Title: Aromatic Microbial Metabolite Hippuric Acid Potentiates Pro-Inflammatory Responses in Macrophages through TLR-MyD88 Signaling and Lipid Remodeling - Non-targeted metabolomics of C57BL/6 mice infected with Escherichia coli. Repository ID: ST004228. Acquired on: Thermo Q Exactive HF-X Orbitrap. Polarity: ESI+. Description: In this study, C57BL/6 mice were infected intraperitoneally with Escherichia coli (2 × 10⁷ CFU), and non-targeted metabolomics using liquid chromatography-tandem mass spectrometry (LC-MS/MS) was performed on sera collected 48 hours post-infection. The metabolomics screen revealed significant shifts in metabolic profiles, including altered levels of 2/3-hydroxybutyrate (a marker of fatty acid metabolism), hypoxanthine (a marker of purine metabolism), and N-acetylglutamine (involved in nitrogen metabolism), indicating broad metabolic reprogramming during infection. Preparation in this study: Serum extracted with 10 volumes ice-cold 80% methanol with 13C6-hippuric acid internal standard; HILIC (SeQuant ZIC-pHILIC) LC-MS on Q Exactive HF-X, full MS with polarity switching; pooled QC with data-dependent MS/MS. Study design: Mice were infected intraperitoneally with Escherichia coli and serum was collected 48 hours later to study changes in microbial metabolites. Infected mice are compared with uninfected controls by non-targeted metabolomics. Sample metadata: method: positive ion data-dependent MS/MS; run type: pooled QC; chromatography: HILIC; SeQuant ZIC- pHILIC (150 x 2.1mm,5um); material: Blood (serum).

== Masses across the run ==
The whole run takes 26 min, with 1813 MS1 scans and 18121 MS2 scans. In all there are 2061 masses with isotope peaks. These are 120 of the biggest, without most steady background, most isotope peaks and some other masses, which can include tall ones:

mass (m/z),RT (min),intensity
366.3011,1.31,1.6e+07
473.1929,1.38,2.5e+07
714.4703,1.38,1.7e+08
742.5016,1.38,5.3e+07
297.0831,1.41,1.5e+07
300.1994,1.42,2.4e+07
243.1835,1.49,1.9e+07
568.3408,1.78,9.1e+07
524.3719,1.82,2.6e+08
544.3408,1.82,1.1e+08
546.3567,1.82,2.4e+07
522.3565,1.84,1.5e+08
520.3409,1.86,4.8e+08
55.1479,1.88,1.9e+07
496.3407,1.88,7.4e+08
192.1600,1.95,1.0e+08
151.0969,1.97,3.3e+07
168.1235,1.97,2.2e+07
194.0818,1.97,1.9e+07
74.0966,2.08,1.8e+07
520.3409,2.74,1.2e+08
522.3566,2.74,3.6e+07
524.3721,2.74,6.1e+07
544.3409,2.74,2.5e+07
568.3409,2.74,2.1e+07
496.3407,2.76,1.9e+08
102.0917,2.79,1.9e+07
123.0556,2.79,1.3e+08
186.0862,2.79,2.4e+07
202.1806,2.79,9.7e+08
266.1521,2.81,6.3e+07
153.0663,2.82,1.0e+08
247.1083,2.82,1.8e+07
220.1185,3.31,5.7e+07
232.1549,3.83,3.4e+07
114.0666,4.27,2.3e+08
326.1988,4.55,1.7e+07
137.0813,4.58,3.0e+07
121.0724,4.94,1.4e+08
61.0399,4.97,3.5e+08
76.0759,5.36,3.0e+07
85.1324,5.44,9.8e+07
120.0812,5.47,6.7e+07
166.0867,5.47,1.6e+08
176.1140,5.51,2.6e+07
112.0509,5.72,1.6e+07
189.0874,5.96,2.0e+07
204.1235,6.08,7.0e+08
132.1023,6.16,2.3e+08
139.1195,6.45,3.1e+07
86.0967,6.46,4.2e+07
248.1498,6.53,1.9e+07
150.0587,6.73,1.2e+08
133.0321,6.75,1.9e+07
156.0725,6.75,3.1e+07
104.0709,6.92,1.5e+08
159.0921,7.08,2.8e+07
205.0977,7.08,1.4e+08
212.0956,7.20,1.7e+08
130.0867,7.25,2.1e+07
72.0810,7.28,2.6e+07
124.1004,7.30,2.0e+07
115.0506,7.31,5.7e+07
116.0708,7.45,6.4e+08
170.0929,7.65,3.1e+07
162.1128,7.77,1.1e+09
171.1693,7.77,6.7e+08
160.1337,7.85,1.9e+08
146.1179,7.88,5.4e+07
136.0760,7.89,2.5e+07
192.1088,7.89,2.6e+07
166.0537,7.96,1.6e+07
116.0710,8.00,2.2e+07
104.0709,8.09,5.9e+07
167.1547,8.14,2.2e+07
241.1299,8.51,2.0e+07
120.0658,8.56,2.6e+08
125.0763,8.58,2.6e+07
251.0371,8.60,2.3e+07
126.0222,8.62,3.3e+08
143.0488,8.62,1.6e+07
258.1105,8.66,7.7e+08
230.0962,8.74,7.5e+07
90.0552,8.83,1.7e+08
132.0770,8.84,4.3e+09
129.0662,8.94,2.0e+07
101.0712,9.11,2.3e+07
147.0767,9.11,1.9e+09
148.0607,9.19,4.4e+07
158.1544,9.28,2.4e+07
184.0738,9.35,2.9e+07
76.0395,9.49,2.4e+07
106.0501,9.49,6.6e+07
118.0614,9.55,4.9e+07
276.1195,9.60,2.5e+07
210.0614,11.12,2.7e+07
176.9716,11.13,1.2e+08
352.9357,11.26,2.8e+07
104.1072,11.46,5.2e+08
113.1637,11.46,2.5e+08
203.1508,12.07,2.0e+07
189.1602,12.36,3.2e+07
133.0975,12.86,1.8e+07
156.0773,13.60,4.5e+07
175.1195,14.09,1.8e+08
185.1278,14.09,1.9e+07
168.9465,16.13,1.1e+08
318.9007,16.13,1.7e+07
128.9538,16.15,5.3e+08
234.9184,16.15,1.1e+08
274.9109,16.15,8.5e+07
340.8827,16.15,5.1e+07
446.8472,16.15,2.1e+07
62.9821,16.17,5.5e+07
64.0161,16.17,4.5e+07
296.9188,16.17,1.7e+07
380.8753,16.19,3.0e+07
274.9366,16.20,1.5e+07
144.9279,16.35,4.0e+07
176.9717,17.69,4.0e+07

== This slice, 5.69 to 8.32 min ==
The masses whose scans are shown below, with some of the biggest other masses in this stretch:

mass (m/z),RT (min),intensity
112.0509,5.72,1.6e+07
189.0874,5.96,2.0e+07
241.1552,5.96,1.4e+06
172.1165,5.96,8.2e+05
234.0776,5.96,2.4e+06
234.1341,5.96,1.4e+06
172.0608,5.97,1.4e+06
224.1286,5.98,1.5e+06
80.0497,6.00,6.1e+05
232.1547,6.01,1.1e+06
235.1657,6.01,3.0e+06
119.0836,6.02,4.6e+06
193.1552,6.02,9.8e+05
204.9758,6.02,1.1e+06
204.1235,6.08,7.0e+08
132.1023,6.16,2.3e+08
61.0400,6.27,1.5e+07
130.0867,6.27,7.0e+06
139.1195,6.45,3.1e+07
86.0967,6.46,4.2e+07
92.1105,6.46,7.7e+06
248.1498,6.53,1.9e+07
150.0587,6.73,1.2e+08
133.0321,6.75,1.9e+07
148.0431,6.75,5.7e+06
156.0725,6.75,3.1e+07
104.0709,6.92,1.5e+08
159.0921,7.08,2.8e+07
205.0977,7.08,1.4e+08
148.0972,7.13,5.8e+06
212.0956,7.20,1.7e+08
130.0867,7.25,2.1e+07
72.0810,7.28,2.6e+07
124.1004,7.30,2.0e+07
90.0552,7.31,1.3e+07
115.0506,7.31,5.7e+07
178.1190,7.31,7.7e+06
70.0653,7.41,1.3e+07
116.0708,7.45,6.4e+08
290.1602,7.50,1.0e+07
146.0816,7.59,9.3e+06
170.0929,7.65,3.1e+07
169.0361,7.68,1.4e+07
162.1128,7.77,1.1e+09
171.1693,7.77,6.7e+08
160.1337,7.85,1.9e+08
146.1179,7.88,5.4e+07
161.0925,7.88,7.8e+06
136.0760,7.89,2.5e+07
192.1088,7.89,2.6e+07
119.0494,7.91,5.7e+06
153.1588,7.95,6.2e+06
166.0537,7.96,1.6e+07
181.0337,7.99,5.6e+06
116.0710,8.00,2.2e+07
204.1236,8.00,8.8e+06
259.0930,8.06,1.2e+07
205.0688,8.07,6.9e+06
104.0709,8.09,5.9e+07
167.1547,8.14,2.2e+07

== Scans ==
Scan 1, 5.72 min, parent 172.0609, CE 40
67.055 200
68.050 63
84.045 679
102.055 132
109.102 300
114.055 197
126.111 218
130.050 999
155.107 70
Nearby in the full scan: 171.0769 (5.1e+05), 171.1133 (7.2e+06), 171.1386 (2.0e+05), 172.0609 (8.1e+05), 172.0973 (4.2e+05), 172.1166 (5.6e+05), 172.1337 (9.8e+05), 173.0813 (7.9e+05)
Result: Ion formula C7H10NO4+; adduct and structure open. Possibly formed in the source.
Peak formulas, by exact mass:
- 67.055 = C5H7+ (C2H3NO4 lost)
- 68.050 = C4H6N+ (C3H4O4 lost)
- 84.045 = C4H6NO+ (C3H4O3 lost)
- 102.055 = C4H8NO2+ (C3H2O2 lost)
- 114.055 = C5H8NO2+ (C2H2O2 lost)
- 130.050 = C5H8NO3+ (C2H2O lost)

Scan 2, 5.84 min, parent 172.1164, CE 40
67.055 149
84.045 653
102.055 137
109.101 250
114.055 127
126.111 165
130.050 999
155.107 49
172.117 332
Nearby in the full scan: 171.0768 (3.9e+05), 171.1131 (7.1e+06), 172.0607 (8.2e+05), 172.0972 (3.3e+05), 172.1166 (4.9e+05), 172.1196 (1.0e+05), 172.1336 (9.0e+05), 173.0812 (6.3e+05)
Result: Ion formula C8H15N2O2+; adduct and structure open. The selected precursor is its M+1 isotope peak. The spectrum may be mixed.

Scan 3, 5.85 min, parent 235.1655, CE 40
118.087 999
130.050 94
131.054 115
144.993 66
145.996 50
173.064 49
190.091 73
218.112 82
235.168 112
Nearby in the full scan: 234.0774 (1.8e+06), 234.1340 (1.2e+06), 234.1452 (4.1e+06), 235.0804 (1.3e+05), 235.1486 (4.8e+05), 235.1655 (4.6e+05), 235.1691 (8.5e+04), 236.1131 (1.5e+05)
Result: Tentative composition C10H23N2O4+. This scan alone may not settle the call. The spectrum may be mixed.
Peak formulas, by exact mass:
- 118.087 = C5H12NO2+ (C5H11NO2 lost)
- 235.168 = C10H23N2O4+ (precursor)

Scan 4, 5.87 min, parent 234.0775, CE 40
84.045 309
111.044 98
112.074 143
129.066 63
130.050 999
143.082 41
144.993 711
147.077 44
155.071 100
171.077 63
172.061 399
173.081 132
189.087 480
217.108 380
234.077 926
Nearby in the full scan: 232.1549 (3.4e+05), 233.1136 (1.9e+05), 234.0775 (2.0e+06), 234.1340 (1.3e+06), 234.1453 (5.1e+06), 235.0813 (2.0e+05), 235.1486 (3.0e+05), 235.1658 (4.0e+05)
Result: Likely formula C7H17NO4S ([M+Na]+, ion C7H17NNaO4S+). Class: Organic sulfonic acids and derivatives. The spectrum may be mixed.
Ranked candidates for C7H17NO4S [M+Na]+:
- C[N+](C)(CCO)CCCS(=O)(=O)[O-]: 0.40
- 3-[3-hydroxypropyl(methyl)amino]propane-1-sulfonic acid, CN(CCCO)CCCS(=O)(=O)O: 0.03
- other: 0.57
Peak formulas, by exact mass:
- 84.045 = C4H6NO+
- 111.044 = C6H7O2+
- 112.074 = C4H11NNaO+ (C3H6O3S lost)
- 130.050 = C5H8NO3+
- 144.993 = C3H6NaO3S+ (C4H11NO lost)
- 234.077 = C7H17NNaO4S+ (precursor)

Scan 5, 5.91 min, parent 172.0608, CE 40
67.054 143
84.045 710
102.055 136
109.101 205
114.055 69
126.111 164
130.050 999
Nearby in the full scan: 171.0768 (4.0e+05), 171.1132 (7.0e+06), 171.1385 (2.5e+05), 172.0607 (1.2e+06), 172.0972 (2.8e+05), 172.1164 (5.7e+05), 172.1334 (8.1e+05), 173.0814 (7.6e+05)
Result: Ion formula C7H10NO4+; adduct and structure open. Possibly formed in the source.
Peak formulas, by exact mass:
- 67.054 = C5H7+ (C2H3NO4 lost)
- 84.045 = C4H6NO+ (C3H4O3 lost)
- 102.055 = C4H8NO2+ (C3H2O2 lost)
- 114.055 = C5H8NO2+ (C2H2O2 lost)
- 130.050 = C5H8NO3+ (C2H2O lost)

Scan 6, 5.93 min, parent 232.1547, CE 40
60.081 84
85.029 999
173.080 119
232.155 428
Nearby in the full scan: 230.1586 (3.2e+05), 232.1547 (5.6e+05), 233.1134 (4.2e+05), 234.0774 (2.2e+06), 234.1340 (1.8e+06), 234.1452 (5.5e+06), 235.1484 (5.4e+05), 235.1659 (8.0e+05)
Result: CAR 4:0, C11H21NO4, [M+H]+; acylcarnitine by its class-specific fragments.
Peak formulas, by exact mass:
- 60.081 = C3H10N+ (C8H12O4 lost)
- 85.029 = C4H5O2+ (C7H17NO2 lost)
- 232.155 = C11H22NO4+ (precursor)

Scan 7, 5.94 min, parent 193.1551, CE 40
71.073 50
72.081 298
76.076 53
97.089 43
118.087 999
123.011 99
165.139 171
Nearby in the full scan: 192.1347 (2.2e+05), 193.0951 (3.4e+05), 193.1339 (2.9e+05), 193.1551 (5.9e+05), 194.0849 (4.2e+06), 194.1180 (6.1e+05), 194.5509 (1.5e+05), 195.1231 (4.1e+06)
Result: Ion formula C8H21N2O3+; adduct and structure open. Another ion of the same compound would help confirm this.
Peak formulas, by exact mass:
- 72.081 = C4H10N+ (C4H11NO3 lost)
- 76.076 = C3H10NO+ (C5H11NO2 lost)
- 118.087 = C5H12NO2+ (C3H9NO lost)

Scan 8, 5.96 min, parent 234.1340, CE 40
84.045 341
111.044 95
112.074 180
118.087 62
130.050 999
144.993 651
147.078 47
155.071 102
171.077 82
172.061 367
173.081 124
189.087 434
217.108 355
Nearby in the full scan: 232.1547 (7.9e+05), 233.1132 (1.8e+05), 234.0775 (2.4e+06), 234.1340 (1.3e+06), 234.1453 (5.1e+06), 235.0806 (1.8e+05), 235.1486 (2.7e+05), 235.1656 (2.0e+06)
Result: Tentative composition C10H20NO5+. The spectrum may be mixed.
Peak formulas, by exact mass:
- 111.044 = C6H7O2+
- 155.071 = C8H11O3+
- 172.061 = C7H10NO4+
- 173.081 = C8H13O4+ (C2H7NO lost)
- 217.108 = C10H17O5+ (NH3 lost)

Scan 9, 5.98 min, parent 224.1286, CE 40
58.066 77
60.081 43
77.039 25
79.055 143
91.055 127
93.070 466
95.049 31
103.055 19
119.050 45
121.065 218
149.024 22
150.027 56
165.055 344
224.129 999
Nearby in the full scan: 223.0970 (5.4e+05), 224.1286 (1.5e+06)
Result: Ion formula C12H18NO3+; adduct and structure open.
Ranked candidates for C12H18NO3 [M]+:
- tyrosine betaine, C[N+](C)(C)C(Cc1ccc(O)cc1)C(=O)O: 0.10
- C[N+](C)(C)CC(OC(=O)O)c1ccccc1 (in silico): 0.05
- other: 0.85
Peak formulas, by exact mass:
- 58.066 = C3H8N+ (C9H10O3 lost)
- 60.081 = C3H10N+ (C9H8O3 lost)
- 77.039 = C6H5+ (C6H13NO3 lost)
- 79.055 = C6H7+ (C6H11NO3 lost)
- 91.055 = C7H7+ (C5H11NO3 lost)
- 93.070 = C7H9+ (C5H9NO3 lost)
- 95.049 = C6H7O+ (C6H11NO2 lost)
- 103.055 = C8H7+ (C4H11NO3 lost)
- 119.050 = C8H7O+ (C4H11NO2 lost)
- 121.065 = C8H9O+ (C4H9NO2 lost)
- 165.055 = C9H9O3+ (C3H9N lost)
- 224.129 = C12H18NO3+ (precursor)

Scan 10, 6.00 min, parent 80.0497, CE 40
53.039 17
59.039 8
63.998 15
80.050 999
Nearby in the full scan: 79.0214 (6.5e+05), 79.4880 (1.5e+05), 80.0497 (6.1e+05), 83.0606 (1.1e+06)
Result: Ion formula C5H6N+; adduct and structure open.

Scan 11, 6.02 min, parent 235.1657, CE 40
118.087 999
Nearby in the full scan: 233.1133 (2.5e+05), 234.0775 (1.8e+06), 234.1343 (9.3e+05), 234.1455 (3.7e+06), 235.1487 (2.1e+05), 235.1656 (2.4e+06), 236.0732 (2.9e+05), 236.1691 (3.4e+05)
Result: Tentative composition C10H23N2O4+.
Peak formulas, by exact mass:
- 118.087 = C5H12NO2+ (C5H11NO2 lost)

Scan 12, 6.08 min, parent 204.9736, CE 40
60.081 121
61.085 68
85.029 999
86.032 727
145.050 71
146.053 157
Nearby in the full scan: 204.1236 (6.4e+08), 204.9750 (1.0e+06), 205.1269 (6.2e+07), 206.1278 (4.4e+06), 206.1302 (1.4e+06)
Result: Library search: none. No formula scored well. The spectrum may be mixed.

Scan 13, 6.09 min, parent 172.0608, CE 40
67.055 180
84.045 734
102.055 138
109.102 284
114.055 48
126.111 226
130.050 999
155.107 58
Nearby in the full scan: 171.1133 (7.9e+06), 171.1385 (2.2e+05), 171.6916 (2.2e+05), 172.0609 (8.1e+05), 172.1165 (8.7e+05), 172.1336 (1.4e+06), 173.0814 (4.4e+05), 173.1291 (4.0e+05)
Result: Ion formula C7H10NO4+; adduct and structure open. Possibly formed in the source.
Peak formulas, by exact mass:
- 67.055 = C5H7+ (C2H3NO4 lost)
- 84.045 = C4H6NO+ (C3H4O3 lost)
- 102.055 = C4H8NO2+ (C3H2O2 lost)
- 114.055 = C5H8NO2+ (C2H2O2 lost)
- 130.050 = C5H8NO3+ (C2H2O lost)

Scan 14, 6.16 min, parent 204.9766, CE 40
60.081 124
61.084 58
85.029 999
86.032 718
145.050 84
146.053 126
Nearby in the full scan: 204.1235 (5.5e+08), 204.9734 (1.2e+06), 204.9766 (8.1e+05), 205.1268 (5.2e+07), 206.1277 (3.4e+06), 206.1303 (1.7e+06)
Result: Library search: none. No formula scored well. The spectrum may be mixed.

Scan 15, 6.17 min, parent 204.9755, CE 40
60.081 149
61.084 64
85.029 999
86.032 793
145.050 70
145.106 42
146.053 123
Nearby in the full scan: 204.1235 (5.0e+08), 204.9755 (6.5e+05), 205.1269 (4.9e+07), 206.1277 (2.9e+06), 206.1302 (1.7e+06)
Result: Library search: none. No formula scored well. The spectrum may be mixed.

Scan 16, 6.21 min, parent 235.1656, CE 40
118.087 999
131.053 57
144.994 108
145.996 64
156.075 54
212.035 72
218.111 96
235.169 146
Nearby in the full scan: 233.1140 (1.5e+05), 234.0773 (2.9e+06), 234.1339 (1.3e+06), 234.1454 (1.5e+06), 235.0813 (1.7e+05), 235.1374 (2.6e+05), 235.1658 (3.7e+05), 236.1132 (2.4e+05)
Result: Tentative composition C10H23N2O4+. This scan alone may not settle the call. The spectrum may be mixed.
Peak formulas, by exact mass:
- 118.087 = C5H12NO2+ (C5H11NO2 lost)
- 235.169 = C10H23N2O4+ (precursor)

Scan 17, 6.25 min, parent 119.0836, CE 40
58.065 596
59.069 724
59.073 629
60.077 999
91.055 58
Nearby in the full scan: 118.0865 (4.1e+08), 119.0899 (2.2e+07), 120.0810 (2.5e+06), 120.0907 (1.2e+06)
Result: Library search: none. No formula scored well. Fragments with one fitting formula: 58.065 C3H8N+. The spectrum may be mixed.

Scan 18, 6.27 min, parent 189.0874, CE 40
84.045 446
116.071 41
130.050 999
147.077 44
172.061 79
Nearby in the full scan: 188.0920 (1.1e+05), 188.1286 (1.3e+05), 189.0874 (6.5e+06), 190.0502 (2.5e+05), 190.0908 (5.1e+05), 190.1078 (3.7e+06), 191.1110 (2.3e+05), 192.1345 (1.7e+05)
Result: Aceglutamide, C7H12N2O4, [M+H]+, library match (level 2). SMILES CC(=O)NC(CCC(N)=O)C(=O)O. Class: Organic acids and derivatives > Carboxylic acids and derivatives.
Peak formulas, by exact mass:
- 84.045 = C4H6NO+ (C3H7NO3 lost)
- 130.050 = C5H8NO3+ (C2H5NO lost)
- 147.077 = C5H11N2O3+ (C2H2O lost)
- 172.061 = C7H10NO4+ (NH3 lost)

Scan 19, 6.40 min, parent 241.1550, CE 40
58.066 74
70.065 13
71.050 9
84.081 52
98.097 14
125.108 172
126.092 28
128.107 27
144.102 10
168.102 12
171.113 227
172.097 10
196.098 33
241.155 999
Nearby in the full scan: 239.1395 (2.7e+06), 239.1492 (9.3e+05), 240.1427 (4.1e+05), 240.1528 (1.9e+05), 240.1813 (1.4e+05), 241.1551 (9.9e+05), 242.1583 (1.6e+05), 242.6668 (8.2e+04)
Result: Tentative composition C12H21N2O3+.
Peak formulas, by exact mass:
- 58.066 = C3H8N+ (C9H13NO3 lost)
- 70.065 = C4H8N+ (C8H13NO3 lost)
- 71.050 = C4H7O+ (C8H14N2O2 lost)
- 84.081 = C5H10N+ (C7H11NO3 lost)
- 98.097 = C6H12N+ (C6H9NO3 lost)
- 125.108 = C7H13N2+ (C5H8O3 lost)
- 126.092 = C7H12NO+ (C5H9NO2 lost)
- 128.107 = C7H14NO+ (C5H7NO2 lost)
- 144.102 = C7H14NO2+ (C5H7NO lost)
- 168.102 = C9H14NO2+ (C3H7NO lost)
- 171.113 = C8H15N2O2+ (C4H6O lost)
- 172.097 = C8H14NO3+ (C4H7N lost)
- 196.098 = C10H14NO3+ (C2H7N lost)
- 241.155 = C12H21N2O3+ (precursor)

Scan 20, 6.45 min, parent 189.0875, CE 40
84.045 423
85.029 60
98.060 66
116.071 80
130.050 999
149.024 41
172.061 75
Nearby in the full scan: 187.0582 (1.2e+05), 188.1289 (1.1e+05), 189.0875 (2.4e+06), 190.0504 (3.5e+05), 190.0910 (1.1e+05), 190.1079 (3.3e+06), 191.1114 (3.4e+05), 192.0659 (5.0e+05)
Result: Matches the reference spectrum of Aceglutamide. Formula C7H12N2O4, ion [M+H]+, structure CC(=O)NC(CCC(N)=O)C(=O)O. Belongs to Organic acids and derivatives > Carboxylic acids and derivatives.
Peak formulas, by exact mass:
- 84.045 = C4H6NO+ (C3H7NO3 lost)
- 130.050 = C5H8NO3+ (C2H5NO lost)
- 172.061 = C7H10NO4+ (NH3 lost)

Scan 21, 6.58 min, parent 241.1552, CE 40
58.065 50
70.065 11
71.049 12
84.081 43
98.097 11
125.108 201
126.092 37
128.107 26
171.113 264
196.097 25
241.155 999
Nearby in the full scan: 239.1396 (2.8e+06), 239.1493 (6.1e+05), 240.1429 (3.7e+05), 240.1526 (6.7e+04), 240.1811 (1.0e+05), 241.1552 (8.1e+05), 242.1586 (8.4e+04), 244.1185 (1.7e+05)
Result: Tentative composition C12H21N2O3+.
Peak formulas, by exact mass:
- 58.065 = C3H8N+ (C9H13NO3 lost)
- 70.065 = C4H8N+ (C8H13NO3 lost)
- 71.049 = C4H7O+ (C8H14N2O2 lost)
- 84.081 = C5H10N+ (C7H11NO3 lost)
- 98.097 = C6H12N+ (C6H9NO3 lost)
- 125.108 = C7H13N2+ (C5H8O3 lost)
- 126.092 = C7H12NO+ (C5H9NO2 lost)
- 128.107 = C7H14NO+ (C5H7NO2 lost)
- 171.113 = C8H15N2O2+ (C4H6O lost)
- 196.097 = C10H14NO3+ (C2H7N lost)
- 241.155 = C12H21N2O3+ (precursor)

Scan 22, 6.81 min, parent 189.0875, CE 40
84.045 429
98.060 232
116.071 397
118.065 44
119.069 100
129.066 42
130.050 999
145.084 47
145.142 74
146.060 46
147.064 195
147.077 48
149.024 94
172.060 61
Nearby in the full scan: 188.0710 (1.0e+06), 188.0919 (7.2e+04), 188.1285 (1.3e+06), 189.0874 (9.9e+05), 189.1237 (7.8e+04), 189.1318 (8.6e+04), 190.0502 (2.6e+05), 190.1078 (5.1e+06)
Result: Likely Aceglutamide, CC(=O)NC(CCC(N)=O)C(=O)O (C7H12N2O4, [M+H]+). Class: Carboxylic acids and derivatives.
Ranked candidates for C7H12N2O4 [M+H]+:
- Aceglutamide, CC(=O)NC(CCC(N)=O)C(=O)O: 0.73
- other: 0.27
Peak formulas, by exact mass:
- 84.045 = C4H6NO+ (C3H7NO3 lost)
- 98.060 = C5H8NO+ (C2H5NO3 lost)
- 116.071 = C5H10NO2+ (C2H3NO2 lost)
- 129.066 = C5H9N2O2+ (C2H4O2 lost)
- 130.050 = C5H8NO3+ (C2H5NO lost)
- 147.077 = C5H11N2O3+ (C2H2O lost)
- 172.060 = C7H10NO4+ (NH3 lost)

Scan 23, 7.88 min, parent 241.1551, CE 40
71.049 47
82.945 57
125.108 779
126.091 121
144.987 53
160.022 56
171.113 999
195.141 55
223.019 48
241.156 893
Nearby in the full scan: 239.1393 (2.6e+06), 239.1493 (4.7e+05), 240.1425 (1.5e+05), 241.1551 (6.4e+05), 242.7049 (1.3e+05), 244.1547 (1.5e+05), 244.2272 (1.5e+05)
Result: Ion formula C12H21N2O3+; adduct and structure open. Class: Carboxylic acids and derivatives.
Peak formulas, by exact mass:
- 71.049 = C4H7O+ (C8H14N2O2 lost)
- 125.108 = C7H13N2+ (C5H8O3 lost)
- 126.091 = C7H12NO+ (C5H9NO2 lost)
- 171.113 = C8H15N2O2+ (C4H6O lost)
- 241.156 = C12H21N2O3+ (precursor)

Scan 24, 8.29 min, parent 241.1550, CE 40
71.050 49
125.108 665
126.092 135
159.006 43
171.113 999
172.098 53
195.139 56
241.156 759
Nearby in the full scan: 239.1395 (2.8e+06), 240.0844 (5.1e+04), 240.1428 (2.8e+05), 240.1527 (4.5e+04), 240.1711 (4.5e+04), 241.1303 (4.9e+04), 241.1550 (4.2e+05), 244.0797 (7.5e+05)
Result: Ion formula C12H21N2O3+; adduct and structure open. Class: Carboxylic acids and derivatives.
Peak formulas, by exact mass:
- 71.050 = C4H7O+ (C8H14N2O2 lost)
- 125.108 = C7H13N2+ (C5H8O3 lost)
- 126.092 = C7H12NO+ (C5H9NO2 lost)
- 171.113 = C8H15N2O2+ (C4H6O lost)
- 241.156 = C12H21N2O3+ (precursor)

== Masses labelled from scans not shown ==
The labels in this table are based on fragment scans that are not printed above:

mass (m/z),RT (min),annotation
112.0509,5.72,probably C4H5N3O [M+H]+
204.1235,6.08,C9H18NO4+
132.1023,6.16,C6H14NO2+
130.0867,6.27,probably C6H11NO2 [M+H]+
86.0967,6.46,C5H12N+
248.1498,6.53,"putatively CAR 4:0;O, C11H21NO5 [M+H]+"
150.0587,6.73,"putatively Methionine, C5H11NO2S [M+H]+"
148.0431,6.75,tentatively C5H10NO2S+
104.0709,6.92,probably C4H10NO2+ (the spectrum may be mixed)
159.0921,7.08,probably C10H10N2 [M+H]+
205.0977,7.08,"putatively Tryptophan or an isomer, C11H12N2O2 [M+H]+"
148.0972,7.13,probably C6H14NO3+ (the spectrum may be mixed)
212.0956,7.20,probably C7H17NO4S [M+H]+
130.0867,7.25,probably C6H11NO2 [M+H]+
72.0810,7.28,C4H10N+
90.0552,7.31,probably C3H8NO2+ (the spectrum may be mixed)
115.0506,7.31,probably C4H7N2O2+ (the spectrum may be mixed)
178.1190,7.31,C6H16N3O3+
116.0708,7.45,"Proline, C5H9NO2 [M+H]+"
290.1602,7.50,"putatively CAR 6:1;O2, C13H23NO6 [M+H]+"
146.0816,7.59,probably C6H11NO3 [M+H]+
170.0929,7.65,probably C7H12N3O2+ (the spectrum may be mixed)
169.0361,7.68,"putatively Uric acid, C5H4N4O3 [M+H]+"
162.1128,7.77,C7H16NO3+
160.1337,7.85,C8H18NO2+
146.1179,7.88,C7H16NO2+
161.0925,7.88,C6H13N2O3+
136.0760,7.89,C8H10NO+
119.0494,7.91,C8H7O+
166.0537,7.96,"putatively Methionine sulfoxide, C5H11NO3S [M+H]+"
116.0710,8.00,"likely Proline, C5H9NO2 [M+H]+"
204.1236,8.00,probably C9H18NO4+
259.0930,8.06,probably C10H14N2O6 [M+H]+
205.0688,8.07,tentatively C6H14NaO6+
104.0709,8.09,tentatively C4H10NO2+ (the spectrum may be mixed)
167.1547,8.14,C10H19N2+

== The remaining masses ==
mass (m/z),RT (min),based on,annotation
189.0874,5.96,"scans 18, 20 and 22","putatively Aceglutamide, C7H12N2O4 [M+H]+"
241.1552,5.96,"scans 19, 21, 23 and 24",tentatively C12H21N2O3+
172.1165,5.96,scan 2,perhaps an isotope peak of C8H15N2O2+
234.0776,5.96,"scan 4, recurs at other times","probably C7H17NO4S [M+Na]+ (the spectrum may be mixed) (perhaps background, or a peak's tail)"
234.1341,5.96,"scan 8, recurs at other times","tentatively C10H20NO5+ (the spectrum may be mixed) (perhaps background, or a peak's tail)"
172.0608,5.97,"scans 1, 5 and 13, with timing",probably [M+H-NH3]+ of the molecule that gives 189.0874 (putatively Aceglutamide)
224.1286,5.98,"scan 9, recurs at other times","C12H18NO3+ (perhaps background, or a peak's tail)"
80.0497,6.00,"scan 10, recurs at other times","probably C5H6N+ (perhaps background, or a peak's tail)"
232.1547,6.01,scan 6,"CAR 4:0, C11H21NO4 [M+H]+"
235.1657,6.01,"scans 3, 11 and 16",tentatively C10H23N2O4+ (the spectrum may be mixed)
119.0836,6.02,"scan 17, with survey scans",probably an isotope peak of 118.0865
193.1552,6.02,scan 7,probably C8H21N2O3+
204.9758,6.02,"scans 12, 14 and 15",unlabelled
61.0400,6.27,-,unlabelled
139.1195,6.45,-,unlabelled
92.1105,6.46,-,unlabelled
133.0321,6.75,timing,probably [M+H-NH3]+ of the molecule that gives 150.0587 (putatively Methionine)
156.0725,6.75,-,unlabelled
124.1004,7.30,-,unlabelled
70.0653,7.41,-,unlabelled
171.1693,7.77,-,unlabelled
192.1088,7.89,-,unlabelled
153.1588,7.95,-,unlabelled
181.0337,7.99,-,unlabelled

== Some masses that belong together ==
- At 5.96 min, 2 masses probably come from one molecule, putatively Aceglutamide (C7H12N2O4): 189.0874 [M+H]+ and 172.0608 [M+H-NH3]+.
- At 6.73 min, 2 masses probably come from one molecule, putatively Methionine (C5H11NO2S): 150.0587 [M+H]+ and 133.0321 [M+H-NH3]+.